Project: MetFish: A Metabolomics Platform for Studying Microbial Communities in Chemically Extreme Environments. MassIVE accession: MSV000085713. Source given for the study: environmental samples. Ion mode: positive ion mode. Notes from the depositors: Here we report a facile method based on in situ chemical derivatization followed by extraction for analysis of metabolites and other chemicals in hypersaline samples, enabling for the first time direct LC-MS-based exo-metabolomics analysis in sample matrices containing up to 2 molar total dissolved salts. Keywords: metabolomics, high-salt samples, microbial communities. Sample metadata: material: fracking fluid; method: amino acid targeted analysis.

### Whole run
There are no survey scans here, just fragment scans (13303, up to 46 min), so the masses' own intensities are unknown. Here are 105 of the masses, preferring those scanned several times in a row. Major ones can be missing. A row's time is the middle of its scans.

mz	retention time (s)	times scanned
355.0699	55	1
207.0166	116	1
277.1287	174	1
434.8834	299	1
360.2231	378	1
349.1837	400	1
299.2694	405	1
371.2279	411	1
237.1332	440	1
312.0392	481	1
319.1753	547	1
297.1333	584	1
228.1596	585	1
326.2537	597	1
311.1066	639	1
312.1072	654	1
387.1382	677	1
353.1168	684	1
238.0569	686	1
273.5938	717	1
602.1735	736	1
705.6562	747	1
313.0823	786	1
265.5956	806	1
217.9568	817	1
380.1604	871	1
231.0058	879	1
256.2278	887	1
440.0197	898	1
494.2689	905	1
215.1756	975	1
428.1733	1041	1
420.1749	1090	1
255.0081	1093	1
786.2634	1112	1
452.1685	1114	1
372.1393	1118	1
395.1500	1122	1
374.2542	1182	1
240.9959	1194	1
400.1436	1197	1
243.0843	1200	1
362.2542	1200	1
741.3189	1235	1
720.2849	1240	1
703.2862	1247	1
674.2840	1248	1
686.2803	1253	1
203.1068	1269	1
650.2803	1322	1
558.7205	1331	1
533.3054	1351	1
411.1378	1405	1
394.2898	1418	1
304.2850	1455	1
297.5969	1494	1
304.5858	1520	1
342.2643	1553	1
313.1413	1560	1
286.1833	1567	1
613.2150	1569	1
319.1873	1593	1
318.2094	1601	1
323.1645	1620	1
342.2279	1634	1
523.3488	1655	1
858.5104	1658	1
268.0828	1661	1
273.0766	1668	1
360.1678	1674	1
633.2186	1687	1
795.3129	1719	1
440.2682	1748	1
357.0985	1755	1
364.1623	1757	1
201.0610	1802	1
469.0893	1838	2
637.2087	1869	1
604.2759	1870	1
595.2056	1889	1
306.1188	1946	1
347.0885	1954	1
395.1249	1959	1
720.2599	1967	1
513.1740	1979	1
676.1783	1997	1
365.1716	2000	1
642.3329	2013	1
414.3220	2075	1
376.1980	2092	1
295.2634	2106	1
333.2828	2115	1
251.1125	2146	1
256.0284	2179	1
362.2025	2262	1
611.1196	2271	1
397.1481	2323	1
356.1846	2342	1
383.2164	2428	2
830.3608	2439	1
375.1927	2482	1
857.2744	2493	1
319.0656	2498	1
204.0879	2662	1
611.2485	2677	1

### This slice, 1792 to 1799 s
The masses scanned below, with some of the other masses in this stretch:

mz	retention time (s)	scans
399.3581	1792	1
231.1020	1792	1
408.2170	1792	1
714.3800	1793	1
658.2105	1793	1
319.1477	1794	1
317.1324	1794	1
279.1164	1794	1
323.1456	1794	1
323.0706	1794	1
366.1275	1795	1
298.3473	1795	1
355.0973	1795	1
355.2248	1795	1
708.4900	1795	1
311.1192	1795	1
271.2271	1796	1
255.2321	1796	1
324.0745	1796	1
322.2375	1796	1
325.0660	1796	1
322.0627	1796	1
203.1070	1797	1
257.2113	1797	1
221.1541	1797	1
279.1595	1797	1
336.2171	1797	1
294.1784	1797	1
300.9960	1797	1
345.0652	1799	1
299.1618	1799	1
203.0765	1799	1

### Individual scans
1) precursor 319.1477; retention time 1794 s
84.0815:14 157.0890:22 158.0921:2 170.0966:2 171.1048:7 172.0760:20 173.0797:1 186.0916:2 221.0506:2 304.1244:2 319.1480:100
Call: [M+H]+ of C17H22N2O2S, probably N,N-dimethyl-5-piperidin-1-ylsulfonylnaphthalen-1-amine, CN(C)c1cccc2c(S(=O)(=O)N3CCCCC3)cccc12. Class: Naphthalenes.
Peak assignments:
  319.1480 = precursor
  304.1244 = C16H20N2O2S+•
  186.0916 = C12H12NO+
  172.0760 = C11H10NO+
  157.0890 = C11H11N+•
  84.0815 = C5H10N+ tetrahydropyridinium (piperidine type)
Ranked candidates for C17H22N2O2S [M+H]+:
  N,N-dimethyl-5-piperidin-1-ylsulfonylnaphthalen-1-amine, CN(C)c1cccc2c(S(=O)(=O)N3CCCCC3)cccc12 74%
  not listed 26%

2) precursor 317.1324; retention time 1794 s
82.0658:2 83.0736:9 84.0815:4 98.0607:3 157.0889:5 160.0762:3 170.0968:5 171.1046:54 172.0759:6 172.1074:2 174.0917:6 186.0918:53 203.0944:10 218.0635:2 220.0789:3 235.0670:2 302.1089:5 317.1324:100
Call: Likely formula C17H20N2O2S ([M+H]+, ion C17H21N2O2S+). Class: Naphthalenes.
Peak assignments:
  317.1324 = precursor
  203.0944 = C12H13NO2+•
  186.0918 = C12H12NO+
  172.0759 = C11H10NO+
  160.0762 = C10H10NO+
  98.0607 = C5H8NO+
  84.0815 = C5H10N+
  82.0658 = C5H8N+

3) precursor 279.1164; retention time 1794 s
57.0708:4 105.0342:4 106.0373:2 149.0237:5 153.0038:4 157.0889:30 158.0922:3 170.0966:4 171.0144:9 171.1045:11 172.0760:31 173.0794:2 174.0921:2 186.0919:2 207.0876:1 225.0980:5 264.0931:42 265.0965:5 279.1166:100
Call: Likely formula C14H18N2O2S ([M+H]+, ion C14H19N2O2S+). Class: Naphthalenes.
Peak assignments:
  279.1166 = precursor
  264.0931 = C13H16N2O2S+•
  172.0760 = C11H10NO+
  157.0889 = C11H11N+•
  105.0342 = C7H5O+
  57.0708 = C4H9+
Ranked candidates for C14H18N2O2S [M+H]+:
  5-(dimethylamino)-N,N-dimethylnaphthalene-1-sulfonamide, CN(C)c1cccc2c(S(=O)(=O)N(C)C)cccc12 21%
  5-(dimethylamino)-N-ethylnaphthalene-1-sulfonamide, CCNS(=O)(=O)c1cccc2c(N(C)C)cccc12 17%
  not listed 62%

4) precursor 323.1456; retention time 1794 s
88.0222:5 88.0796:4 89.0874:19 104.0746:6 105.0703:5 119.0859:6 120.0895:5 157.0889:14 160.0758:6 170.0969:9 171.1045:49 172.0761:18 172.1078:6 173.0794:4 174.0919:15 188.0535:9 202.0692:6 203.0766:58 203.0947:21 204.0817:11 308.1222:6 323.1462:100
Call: Fragments with one fitting formula: 119.0859 C9H11+, 105.0703 C8H9+.

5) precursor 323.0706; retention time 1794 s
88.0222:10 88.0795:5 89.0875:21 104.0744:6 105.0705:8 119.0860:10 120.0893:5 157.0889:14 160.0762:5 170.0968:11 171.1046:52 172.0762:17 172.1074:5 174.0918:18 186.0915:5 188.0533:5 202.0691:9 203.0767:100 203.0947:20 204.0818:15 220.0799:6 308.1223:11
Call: Fragments with one fitting formula: 119.0860 C9H11+, 105.0705 C8H9+. Tentative formulas, best first: C14H15N2O5S+ 0.26.

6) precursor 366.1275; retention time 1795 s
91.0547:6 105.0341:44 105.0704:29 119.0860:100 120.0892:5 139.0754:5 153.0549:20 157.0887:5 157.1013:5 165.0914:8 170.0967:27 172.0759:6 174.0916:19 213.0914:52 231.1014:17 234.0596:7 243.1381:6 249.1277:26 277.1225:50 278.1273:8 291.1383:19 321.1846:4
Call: Tentative formulas, best first: C20H20N3O2S+ 0.78. Top candidate: [M+H]+ of C20H19N3O2S. Under C20H20N3O2S+: assigned product ions: 234.0596 C12H12NO2S+, 213.0914 C14H13O2+, 172.0759 C11H10NO+, 165.0914 C10H13O2+, 157.1013 C12H13+, 139.0754 C8H11O2+, 119.0860 C9H11+, 105.0704 C8H9+, 105.0341 C7H5O+, 91.0547 C7H7+.

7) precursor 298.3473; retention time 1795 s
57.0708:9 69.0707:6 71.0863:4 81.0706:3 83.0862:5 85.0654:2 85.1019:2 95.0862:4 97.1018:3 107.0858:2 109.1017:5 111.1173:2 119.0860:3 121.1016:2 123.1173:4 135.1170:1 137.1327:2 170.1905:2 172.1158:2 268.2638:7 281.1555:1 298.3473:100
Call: Ion formula probably C20H44N+.

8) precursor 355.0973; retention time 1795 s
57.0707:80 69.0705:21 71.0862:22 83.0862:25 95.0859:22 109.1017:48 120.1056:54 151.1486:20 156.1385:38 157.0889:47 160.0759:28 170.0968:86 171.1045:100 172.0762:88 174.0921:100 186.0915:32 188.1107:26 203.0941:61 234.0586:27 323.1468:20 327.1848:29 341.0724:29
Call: Fragments with one fitting formula: 151.1486 C11H19+, 109.1017 C8H13+, 95.0859 C7H11+, 83.0862 C6H11+, 71.0862 C5H11+, 69.0705 C5H9+, 57.0707 C4H9+. Tentative formulas, best first: C15H19N2O6S+ 0.09.

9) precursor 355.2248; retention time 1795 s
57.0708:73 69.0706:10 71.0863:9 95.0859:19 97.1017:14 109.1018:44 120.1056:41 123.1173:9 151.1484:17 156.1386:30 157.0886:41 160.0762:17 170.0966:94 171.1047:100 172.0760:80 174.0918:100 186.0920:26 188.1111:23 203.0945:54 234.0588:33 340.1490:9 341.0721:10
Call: Ion formula probably C16H36O6P+. This spectrum alone may not be enough to confirm it.

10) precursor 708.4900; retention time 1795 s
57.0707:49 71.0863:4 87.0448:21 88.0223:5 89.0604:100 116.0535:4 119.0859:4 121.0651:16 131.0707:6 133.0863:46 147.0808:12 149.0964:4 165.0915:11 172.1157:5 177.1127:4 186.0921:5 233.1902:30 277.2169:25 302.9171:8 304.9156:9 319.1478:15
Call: [M+NH4]+ of C36H66O12, probably Octoxynol-11, CC(C)(C)CC(C)(C)c1ccc(OCCOCCOCCOCCOCCOCCOCCOCCOCCOCCOCCO)cc1. Class: Benzene and substituted derivatives.
Peak assignments:
  277.2169 = C18H29O2+ (*CCOCCOc1ccc(C(C)(C)CC(C)(C)C)cc1)
  233.1902 = C16H25O+ (*CCOc1ccc(C(C)(C)CC(C)(C)C)cc1)
  186.0921 = C12H12NO+
  177.1127 = C8H17O4+ (*CCOCCOCCOCCO)
  165.0915 = C10H13O2+
  149.0964 = C10H13O+
  147.0808 = C10H11O+
  133.0863 = C6H13O3+ (*CCOCCOCCO)
  131.0707 = C6H11O3+
  121.0651 = C8H9O+
  119.0859 = C9H11+
  89.0604 = C4H9O2+ (*CCOCCO)
  87.0448 = C4H7O2+
  57.0707 = C4H9+ (*C(C)(C)C)
Ranked candidates for C36H66O12 [M+NH4]+:
  Octoxynol-11, CC(C)(C)CC(C)(C)c1ccc(OCCOCCOCCOCCOCCOCCOCCOCCOCCOCCOCCO)cc1 74%
  CCCCCCCCc1ccc(OCCOCCOCCOCCOCCOCCOCCOCCOCCOCCOCCO)cc1 3%
  not listed 23%

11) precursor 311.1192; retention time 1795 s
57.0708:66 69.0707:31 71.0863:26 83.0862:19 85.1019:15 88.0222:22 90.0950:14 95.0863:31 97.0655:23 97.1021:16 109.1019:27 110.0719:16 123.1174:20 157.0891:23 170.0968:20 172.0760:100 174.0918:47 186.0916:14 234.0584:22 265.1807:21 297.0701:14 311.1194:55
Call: Fragments with one fitting formula: 110.0719 C5H8N3+, 109.1019 C8H13+, 97.1021 C7H13+, 97.0655 C6H9O+, 95.0863 C7H11+, 85.1019 C6H13+, 83.0862 C6H11+, 71.0863 C5H11+, 69.0707 C5H9+, 57.0708 C4H9+. Commonly read as 110.0719 (histidine immonium), though other structures fit. Tentative formulas, best first: C18H16FN2O2+ 0.30.

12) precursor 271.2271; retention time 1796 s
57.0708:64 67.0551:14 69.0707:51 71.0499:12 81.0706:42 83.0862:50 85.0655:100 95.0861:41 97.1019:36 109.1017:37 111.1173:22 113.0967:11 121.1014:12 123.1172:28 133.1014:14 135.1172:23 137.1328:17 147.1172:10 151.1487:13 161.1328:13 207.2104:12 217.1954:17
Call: Level 3: related to FA 16:1, with +O (+15.9949 Da). Formula C16H30O3, [M+H]+. Most simply an extra oxygen (hydroxylated or oxidized form), position undetermined. The formula is firmer than the structure.
Peak assignments:
  151.1487 = C11H19+
  137.1328 = C10H17+
  135.1172 = C10H15+
  123.1172 = C9H15+
  121.1014 = C9H13+
  113.0967 = C7H13O+
  111.1173 = C8H15+
  109.1017 = C8H13+
  97.1019 = C7H13+
  95.0861 = C7H11+
  85.0655 = C5H9O+
  83.0862 = C6H11+
  81.0706 = C6H9+
  71.0499 = C4H7O+
  69.0707 = C5H9+
  67.0551 = C5H7+
  57.0708 = C4H9+

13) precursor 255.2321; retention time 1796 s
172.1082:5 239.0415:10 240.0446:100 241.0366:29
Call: Ion formula probably C16H31O2+.

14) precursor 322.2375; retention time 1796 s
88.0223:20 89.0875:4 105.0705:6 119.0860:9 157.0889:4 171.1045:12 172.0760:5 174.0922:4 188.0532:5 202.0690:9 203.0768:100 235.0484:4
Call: Fragments with one fitting formula: 119.0860 C9H11+, 105.0705 C8H9+.

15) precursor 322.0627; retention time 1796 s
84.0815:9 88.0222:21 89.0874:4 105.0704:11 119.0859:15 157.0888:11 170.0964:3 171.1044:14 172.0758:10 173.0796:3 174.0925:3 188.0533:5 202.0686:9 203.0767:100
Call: Fragments with one fitting formula: 119.0859 C9H11+, 105.0704 C8H9+, 84.0815 C5H10N+.

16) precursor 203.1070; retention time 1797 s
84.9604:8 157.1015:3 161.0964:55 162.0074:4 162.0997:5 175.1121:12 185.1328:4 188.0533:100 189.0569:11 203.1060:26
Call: Ion formula probably C13H15O2+. May be an in-source fragment.

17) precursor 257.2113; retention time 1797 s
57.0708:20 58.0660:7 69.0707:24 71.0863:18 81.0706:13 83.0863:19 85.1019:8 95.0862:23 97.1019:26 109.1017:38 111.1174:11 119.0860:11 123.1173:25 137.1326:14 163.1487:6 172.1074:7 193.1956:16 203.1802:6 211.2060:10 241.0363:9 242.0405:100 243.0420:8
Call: Likely formula C15H28O3 ([M+H]+, ion C15H29O3+).
Peak assignments:
  211.2060 = C14H27O+ loss of CH2O2
  203.1802 = C15H23+ loss of 3 H2O
  193.1956 = C14H25+ loss of CH2O2 + H2O
  163.1487 = C12H19+
  137.1326 = C10H17+
  123.1173 = C9H15+
  119.0860 = C9H11+
  111.1174 = C8H15+
  109.1017 = C8H13+
  97.1019 = C7H13+
  95.0862 = C7H11+
  85.1019 = C6H13+
  83.0863 = C6H11+
  81.0706 = C6H9+
  71.0863 = C5H11+
  69.0707 = C5H9+
  57.0708 = C4H9+

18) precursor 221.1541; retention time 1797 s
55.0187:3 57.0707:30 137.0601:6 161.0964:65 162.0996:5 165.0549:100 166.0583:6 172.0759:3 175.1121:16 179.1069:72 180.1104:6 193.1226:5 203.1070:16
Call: Likely formula C14H20O2 ([M+H]+, ion C14H21O2+).
Peak assignments:
  193.1226 = C12H17O2+ loss of C2H4
  179.1069 = C11H15O2+ loss of C3H6
  175.1121 = C12H15O+ loss of C2H6O
  161.0964 = C11H13O+ loss of C3H8O
  137.0601 = C8H9O2+ loss of C6H12
  57.0707 = C4H9+

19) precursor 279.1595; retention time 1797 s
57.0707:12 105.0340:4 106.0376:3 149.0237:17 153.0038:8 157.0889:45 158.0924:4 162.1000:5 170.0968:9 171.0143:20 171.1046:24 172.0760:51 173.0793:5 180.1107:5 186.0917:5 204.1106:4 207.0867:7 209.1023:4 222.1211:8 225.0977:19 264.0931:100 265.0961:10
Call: Likely formula C16H22O4 ([M+H]+, ion C16H23O4+).

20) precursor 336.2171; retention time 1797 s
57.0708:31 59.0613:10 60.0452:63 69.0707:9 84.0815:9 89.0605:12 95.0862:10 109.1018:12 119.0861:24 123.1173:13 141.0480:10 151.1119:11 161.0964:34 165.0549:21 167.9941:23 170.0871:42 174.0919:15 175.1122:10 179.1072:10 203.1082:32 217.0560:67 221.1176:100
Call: Composition C19H30NO4+; not identified further.
Peak assignments:
  221.1176 = C13H17O3+
  203.1082 = C13H15O2+
  179.1072 = C11H15O2+
  175.1122 = C12H15O+
  165.0549 = C9H9O3+
  161.0964 = C11H13O+
  151.1119 = C10H15O+
  123.1173 = C9H15+
  119.0861 = C9H11+
  109.1018 = C8H13+
  95.0862 = C7H11+
  69.0707 = C5H9+
  57.0708 = C4H9+

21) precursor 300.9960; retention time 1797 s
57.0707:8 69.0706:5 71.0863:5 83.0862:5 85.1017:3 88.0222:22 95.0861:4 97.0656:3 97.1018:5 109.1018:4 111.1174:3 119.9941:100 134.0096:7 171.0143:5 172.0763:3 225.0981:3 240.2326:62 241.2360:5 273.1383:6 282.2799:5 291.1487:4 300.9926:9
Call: Fragments with one fitting formula: 97.1018 C7H13+, 83.0862 C6H11+, 69.0706 C5H9+, 57.0707 C4H9+.

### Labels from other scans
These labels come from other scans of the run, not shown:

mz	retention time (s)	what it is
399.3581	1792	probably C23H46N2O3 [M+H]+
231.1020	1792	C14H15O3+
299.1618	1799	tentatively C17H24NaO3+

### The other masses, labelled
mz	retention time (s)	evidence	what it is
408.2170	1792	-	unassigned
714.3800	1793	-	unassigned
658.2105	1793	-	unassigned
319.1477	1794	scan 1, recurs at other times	likely N,N-dimethyl-5-piperidin-1-ylsulfonylnaphthalen-1-amine, C17H22N2O2S [M+H]+ (perhaps background, or a peak's tail)
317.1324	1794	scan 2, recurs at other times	probably C17H20N2O2S [M+H]+ (perhaps background, or a peak's tail)
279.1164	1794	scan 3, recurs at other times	probably C14H18N2O2S [M+H]+ (perhaps background, or a peak's tail)
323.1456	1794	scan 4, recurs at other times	unassigned (perhaps background, or a peak's tail)
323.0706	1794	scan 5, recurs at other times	unassigned (perhaps background, or a peak's tail)
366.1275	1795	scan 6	unassigned
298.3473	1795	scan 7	tentatively C20H44N+
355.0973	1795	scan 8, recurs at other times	unassigned (perhaps background, or a peak's tail)
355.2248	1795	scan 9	tentatively C16H36O6P+
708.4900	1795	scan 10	likely Octoxynol-11, C36H66O12 [M+NH4]+, usually a lab contaminant
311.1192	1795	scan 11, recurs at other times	unassigned (perhaps background, or a peak's tail)
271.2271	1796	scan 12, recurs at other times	probably C16H30O3 [M+H]+ (perhaps background, or a peak's tail)
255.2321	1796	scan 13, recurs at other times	tentatively C16H31O2+ (perhaps background, or a peak's tail)
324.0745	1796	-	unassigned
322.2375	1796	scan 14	unassigned
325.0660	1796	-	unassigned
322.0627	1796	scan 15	unassigned
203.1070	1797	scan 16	tentatively C13H15O2+
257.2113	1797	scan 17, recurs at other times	probably C15H28O3 [M+H]+ (perhaps background, or a peak's tail)
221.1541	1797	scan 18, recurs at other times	probably C14H20O2 [M+H]+ (perhaps background, or a peak's tail)
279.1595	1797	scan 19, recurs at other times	probably C16H22O4 [M+H]+ (perhaps background, or a peak's tail)
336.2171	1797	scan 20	C19H30NO4+
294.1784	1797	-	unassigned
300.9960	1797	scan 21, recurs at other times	unassigned (perhaps background, or a peak's tail)
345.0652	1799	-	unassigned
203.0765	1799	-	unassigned